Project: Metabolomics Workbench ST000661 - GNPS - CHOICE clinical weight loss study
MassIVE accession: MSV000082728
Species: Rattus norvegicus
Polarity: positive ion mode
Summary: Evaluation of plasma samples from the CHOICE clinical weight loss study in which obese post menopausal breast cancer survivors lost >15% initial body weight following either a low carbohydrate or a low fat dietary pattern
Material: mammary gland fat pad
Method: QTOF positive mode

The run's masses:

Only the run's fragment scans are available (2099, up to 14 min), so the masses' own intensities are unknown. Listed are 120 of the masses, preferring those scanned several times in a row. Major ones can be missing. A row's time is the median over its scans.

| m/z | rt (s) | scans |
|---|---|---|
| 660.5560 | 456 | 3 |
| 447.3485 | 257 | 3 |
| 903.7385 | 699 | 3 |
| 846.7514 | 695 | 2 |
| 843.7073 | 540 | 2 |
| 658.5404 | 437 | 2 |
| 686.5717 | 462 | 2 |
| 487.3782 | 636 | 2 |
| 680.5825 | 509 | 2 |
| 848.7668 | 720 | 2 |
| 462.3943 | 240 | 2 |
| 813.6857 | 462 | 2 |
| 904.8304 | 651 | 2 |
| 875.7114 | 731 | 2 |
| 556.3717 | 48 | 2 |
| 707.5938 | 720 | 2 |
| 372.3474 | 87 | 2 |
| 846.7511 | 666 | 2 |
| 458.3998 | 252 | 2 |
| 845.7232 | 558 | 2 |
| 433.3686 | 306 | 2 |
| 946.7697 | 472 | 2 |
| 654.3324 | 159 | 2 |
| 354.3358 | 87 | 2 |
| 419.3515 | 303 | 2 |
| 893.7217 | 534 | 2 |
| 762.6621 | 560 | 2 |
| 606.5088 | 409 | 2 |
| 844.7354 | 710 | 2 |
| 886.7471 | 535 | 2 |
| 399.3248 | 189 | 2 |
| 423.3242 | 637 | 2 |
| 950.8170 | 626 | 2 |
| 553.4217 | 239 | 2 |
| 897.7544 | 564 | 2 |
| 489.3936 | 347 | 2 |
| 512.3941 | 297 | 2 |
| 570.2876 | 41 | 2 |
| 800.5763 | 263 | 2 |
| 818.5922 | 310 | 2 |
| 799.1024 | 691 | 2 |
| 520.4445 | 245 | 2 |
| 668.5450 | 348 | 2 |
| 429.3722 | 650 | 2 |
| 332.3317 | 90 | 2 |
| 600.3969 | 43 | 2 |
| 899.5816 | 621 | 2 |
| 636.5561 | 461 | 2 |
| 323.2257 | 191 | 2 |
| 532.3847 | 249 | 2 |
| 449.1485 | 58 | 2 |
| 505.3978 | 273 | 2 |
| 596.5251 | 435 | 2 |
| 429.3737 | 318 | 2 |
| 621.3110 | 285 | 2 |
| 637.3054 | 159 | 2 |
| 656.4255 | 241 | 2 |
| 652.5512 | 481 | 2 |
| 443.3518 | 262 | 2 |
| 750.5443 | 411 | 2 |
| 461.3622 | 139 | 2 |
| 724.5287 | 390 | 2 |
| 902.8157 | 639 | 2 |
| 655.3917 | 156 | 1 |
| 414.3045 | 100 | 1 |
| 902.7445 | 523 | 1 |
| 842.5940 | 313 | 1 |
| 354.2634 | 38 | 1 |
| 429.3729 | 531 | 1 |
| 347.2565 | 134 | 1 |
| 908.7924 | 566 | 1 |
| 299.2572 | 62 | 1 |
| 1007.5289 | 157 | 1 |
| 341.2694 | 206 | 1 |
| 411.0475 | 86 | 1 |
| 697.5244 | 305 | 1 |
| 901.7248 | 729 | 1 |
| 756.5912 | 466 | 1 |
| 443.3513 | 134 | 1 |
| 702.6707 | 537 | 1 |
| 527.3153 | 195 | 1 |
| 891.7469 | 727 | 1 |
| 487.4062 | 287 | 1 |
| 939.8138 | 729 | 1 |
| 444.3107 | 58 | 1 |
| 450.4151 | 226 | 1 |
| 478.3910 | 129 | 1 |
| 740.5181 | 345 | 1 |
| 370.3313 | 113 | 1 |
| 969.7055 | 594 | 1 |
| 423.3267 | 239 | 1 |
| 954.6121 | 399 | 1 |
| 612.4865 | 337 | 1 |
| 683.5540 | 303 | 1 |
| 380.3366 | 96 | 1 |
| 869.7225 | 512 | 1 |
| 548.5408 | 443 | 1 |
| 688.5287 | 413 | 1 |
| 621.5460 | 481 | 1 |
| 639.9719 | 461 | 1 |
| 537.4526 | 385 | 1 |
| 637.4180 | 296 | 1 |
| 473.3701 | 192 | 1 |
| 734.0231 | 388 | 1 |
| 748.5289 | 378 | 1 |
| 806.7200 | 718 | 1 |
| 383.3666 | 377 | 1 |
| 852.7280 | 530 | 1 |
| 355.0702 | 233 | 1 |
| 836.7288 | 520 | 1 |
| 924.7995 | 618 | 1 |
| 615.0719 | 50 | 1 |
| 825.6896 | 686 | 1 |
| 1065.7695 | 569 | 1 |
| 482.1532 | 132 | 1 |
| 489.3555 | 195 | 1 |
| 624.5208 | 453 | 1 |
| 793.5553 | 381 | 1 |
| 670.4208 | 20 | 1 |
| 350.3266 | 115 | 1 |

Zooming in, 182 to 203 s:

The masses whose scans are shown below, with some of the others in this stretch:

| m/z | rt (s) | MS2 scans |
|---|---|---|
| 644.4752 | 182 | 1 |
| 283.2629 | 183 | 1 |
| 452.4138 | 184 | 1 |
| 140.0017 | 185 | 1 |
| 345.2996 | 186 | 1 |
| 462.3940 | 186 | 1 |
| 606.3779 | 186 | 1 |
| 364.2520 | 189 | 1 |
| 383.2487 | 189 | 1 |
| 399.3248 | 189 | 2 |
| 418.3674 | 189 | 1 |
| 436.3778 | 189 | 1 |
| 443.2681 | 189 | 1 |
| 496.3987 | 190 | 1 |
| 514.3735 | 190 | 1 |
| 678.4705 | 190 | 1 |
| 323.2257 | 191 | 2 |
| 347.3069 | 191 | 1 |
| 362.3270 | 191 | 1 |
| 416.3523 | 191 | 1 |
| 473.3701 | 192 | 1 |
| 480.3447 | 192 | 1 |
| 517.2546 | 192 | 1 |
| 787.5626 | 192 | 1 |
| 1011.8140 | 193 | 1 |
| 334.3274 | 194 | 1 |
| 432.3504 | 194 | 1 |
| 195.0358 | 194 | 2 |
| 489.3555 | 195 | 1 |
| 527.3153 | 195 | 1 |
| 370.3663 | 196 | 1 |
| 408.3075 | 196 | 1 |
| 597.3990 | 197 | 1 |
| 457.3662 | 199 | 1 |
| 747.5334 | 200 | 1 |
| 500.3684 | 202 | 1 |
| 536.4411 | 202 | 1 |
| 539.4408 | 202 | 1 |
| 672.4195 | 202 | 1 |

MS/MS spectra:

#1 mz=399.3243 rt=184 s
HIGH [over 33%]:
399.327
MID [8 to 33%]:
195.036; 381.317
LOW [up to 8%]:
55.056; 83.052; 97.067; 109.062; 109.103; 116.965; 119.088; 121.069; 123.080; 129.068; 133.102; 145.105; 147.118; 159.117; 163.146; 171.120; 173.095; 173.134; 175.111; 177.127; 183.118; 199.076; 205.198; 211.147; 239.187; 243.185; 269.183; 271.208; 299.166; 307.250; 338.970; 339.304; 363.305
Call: Composition C27H43O2+; not identified further. (p = 0.97). Likely class: Steroids and steroid derivatives.
Ranked candidates:
- CC(C)=CCCC(C)C1CCC2C3CC=C4CC(O)CCC4(C)C3C(=O)CC12C as [M+H]+, p=0.10
- Secalciferol, C=C1CCC(O)CC1=CC=C1CCCC2(C)C1CCC2C(C)CCC(O)C(C)(C)O as [M+H-H2O]+, p=0.06
- CC(C)CCCC(C)C1CCC2C3=CC=C4CC(O)C5OC5C4(C)C3CCC21C as [M+H]+, p=0.06
- Calcitriol, C=C1C(=CC=C2CCCC3(C)C2CCC3C(C)CCCC(C)(C)O)CC(O)CC1O as [M+H-H2O]+, p=0.03
- CC(C)=CCCC(C)C1CCC2C3=CC=C4C(O)C(O)CCC4(C)C3CCC21C as [M+H]+, p=0.03
- other, p=0.72
Peak assignments:
- 123.080: C8H11O+
- 133.102: C10H13+
- 147.118: C11H15+
- 159.117: C12H15+
- 173.134: C13H17+
- 177.127: C12H17O+
- 183.118: C14H15+
- 211.147: C16H19+
- 339.304: C25H39+ (C2H4O2 lost)
- 363.305: C27H39+ (2 H2O lost)
- 381.317: C27H41O+ (H2O lost)
- 399.327: C27H43O2+ (precursor)

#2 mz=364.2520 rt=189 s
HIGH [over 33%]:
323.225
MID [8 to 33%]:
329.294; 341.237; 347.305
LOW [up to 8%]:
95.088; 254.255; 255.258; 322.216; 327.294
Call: Tentative formulas, best first: C18H38NO4S+, score 0.43.

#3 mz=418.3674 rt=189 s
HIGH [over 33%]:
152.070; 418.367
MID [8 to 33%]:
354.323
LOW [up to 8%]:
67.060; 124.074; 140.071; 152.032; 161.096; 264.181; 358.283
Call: Composition C27H48NO2+; not identified further. (p = 0.92).
Peak assignments:
- 140.071: C7H10NO2+
- 152.070: C8H10NO2+
- 161.096: C11H13O+
- 418.367: C27H48NO2+ (precursor)

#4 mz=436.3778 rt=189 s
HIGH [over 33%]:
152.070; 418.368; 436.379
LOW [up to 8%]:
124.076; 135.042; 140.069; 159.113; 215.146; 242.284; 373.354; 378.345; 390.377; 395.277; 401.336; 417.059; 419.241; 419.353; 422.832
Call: Composition C27H50NO3+; not identified further. (p = 0.99).
Peak assignments:
- 124.076: C7H10NO+
- 152.070: C8H10NO2+
- 418.368: C27H48NO2+ (H2O lost)
- 436.379: C27H50NO3+ (precursor)

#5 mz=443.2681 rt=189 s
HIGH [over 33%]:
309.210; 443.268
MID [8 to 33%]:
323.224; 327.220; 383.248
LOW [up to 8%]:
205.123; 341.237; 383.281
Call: Tentative formulas, best first: C29H35N2O2+, score 0.19. Neutral losses: C2H4O2 to 383.248.

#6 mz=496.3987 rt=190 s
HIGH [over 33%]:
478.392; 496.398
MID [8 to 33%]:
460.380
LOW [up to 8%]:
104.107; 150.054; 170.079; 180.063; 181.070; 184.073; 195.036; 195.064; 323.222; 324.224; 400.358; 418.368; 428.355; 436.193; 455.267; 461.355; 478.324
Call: Best ion formula, uncertain: C29H54NO5+. (p = 0.67).
Peak assignments:
- 400.358: C27H46NO+
- 418.368: C27H48NO2+ (C2H6O3 lost)
- 428.355: C28H46NO2+
- 460.380: C29H50NO3+ (2 H2O lost)
- 478.392: C29H52NO4+ (H2O lost)
- 496.398: C29H54NO5+ (precursor)

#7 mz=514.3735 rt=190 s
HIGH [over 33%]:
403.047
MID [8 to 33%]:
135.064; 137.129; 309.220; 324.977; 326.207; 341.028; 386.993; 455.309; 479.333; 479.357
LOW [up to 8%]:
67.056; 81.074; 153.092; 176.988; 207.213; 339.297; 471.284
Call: Best ion formula, uncertain: C28H52NO7+.

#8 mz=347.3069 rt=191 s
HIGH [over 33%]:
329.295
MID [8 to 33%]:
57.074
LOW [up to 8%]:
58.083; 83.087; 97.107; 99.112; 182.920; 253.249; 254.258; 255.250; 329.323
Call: Tentatively didecylphosphinic acid, CCCCCCCCCCP(=O)(O)CCCCCCCCCC or a related isomer (C20H43O2P, [M+H]+). (p = 0.59)

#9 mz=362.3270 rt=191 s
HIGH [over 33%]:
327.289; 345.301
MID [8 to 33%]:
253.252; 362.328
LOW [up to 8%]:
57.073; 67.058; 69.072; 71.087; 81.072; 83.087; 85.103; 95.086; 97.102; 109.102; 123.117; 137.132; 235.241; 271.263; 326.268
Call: Probably MG 17:0, C20H40O4, as [M+NH4]+. (p = 0.83).
Peak assignments:
- 95.086: C7H11+
- 253.252: C17H33O+
- 271.263: C17H35O2+ (C3H9NO2 lost)
- 327.289: C20H39O3+ (H2O + NH3 lost)
- 345.301: C20H41O4+ (NH3 lost)
- 362.328: C20H44NO4+ (precursor)

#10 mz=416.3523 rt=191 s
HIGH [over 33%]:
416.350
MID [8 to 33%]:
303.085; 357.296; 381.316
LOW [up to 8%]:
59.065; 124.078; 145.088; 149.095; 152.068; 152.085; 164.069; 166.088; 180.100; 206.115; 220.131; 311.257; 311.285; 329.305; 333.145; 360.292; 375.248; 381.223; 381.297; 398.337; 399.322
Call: Best ion formula, uncertain: C27H46NO2+.

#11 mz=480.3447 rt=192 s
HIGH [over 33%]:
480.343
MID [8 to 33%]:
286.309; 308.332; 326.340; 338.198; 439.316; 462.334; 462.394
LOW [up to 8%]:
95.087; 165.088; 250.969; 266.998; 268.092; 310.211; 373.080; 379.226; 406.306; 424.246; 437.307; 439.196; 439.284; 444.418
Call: Composition C24H51NO6P+; not identified further. (p = 0.97). Likely class: Glycerophospholipids.
Peak assignments:
- 286.309: C18H40NO+
- 308.332: C21H42N+
- 326.340: C21H44NO+
- 379.226: C18H36O6P+
- 406.306: C21H45NO4P+ (C3H6O2 lost)
- 439.316: C22H48O6P+ (C2H3N lost)
- 462.334: C24H49NO5P+ (H2O lost)
- 480.343: C24H51NO6P+ (precursor)

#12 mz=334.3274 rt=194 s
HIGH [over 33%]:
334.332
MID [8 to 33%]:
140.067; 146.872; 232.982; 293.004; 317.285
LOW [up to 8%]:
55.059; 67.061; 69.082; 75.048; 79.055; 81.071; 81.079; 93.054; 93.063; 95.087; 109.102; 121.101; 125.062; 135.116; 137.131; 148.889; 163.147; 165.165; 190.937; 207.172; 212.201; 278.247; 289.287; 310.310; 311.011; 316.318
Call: Neutral losses: H2O to 316.318. By mass alone: 121.101 C9H13+, 109.102 C8H13+, 95.087 C7H11+, 93.054 C3H9O3+, 81.071 C6H9+.

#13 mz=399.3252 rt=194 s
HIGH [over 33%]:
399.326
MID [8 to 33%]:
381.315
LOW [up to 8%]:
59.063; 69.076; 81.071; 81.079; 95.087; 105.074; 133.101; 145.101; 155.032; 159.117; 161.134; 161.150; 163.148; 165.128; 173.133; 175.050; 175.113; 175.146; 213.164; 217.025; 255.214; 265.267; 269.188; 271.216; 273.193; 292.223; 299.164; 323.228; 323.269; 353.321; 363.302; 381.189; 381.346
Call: Composition C27H43O2+; not identified further. (p = 0.99). Likely class: Steroids and steroid derivatives.
Ranked candidates:
- Secalciferol, C=C1CCC(O)CC1=CC=C1CCCC2(C)C1CCC2C(C)CCC(O)C(C)(C)O as [M+H-H2O]+, p=0.27
- epoxy-7alpha-hydroxycholesterol, CC(CCC1OC1(C)C)C1CCC2C3C(O)C=C4CC(O)CCC4(C)C3CCC12C as [M+H-H2O]+, p=0.14
- Calcitriol, C=C1C(=CC=C2CCCC3(C)C2CCC3C(C)CCCC(C)(C)O)CC(O)CC1O as [M+H-H2O]+, p=0.14
- CC(C)CCCC(C)C1CCC2C3=CC=C4CC(O)C5OC5C4(C)C3CCC21C as [M+H]+, p=0.09
- Tacalcitol, C=C1C(=CC=C2CCCC3(C)C2CCC3C(C)CCC(O)C(C)C)CC(O)CC1O as [M+H-H2O]+, p=0.06
- other, p=0.30
Peak assignments:
- 81.071: C6H9+
- 145.101: C11H13+
- 161.134: C12H17+
- 163.148: C12H19+
- 165.128: C11H17O+
- 173.133: C13H17+
- 213.164: C16H21+
- 269.188: C19H25O+
- 353.321: C26H41+ (CH2O2 lost)
- 363.302: C27H39+ (2 H2O lost)
- 381.315: C27H41O+ (H2O lost)
- 399.326: C27H43O2+ (precursor)

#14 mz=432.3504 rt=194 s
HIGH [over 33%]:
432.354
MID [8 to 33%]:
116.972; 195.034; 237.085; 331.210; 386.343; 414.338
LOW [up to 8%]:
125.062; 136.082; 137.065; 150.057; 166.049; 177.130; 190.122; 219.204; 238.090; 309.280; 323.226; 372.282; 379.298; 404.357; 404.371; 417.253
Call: Tentative formulas, best first: C24H50NO3S+, score 0.75. If right, neutral C24H49NO3S, [M+H]+. Assuming C24H50NO3S+: assigned product ions: 414.338 C24H48NO2S+, 404.357 C23H50NO2S+, 386.343 C23H48NOS+, 309.280 C20H37O2+.

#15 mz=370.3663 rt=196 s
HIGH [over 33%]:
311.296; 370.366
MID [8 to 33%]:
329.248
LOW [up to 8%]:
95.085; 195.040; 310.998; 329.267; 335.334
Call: Tentative formulas, best first: C23H48NO2+, score 0.49.

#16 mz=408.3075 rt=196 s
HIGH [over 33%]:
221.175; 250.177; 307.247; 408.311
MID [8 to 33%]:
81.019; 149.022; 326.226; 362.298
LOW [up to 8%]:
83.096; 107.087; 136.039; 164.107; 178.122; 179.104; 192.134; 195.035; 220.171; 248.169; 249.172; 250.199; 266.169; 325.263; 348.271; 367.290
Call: Best ion formula, uncertain: C24H42NO4+. A better scan would help confirm this.

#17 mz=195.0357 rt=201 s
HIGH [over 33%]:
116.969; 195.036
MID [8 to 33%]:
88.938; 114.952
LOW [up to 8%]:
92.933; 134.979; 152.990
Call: Likely inorganic or metal-containing ion. (p = 0.80)

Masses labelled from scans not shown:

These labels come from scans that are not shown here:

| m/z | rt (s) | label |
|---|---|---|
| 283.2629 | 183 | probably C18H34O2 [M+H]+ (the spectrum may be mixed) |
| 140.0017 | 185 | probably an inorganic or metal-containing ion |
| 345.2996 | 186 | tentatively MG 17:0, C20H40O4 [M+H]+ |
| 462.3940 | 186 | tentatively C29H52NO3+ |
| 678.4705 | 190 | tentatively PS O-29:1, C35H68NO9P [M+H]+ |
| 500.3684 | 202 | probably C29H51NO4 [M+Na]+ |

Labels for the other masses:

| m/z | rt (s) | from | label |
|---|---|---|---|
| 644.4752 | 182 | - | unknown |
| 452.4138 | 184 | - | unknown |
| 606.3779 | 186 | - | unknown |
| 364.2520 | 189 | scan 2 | unknown |
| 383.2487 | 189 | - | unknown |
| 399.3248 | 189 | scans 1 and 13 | C27H43O2+ |
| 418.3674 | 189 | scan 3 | C27H48NO2+ |
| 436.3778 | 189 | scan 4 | C27H50NO3+ |
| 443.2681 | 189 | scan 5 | unknown |
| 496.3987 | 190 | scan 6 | tentatively C29H54NO5+ |
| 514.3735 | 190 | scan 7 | tentatively C28H52NO7+ |
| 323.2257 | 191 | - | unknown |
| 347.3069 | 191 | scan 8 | tentatively didecylphosphinic acid or an isomer, C20H43O2P [M+H]+, usually a lab contaminant |
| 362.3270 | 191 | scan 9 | likely MG 17:0, C20H40O4 [M+NH4]+ |
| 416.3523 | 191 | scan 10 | tentatively C27H46NO2+ |
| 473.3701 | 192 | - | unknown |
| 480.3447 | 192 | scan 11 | C24H51NO6P+ |
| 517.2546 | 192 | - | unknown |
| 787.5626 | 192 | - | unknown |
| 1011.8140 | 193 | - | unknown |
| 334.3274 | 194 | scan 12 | unknown |
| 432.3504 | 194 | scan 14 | unknown |
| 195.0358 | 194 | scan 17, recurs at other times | probably an inorganic or metal-containing ion (perhaps background, or a peak's tail) |
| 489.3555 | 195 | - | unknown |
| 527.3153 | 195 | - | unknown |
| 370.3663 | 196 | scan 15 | unknown |
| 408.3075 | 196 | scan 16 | tentatively C24H42NO4+ |
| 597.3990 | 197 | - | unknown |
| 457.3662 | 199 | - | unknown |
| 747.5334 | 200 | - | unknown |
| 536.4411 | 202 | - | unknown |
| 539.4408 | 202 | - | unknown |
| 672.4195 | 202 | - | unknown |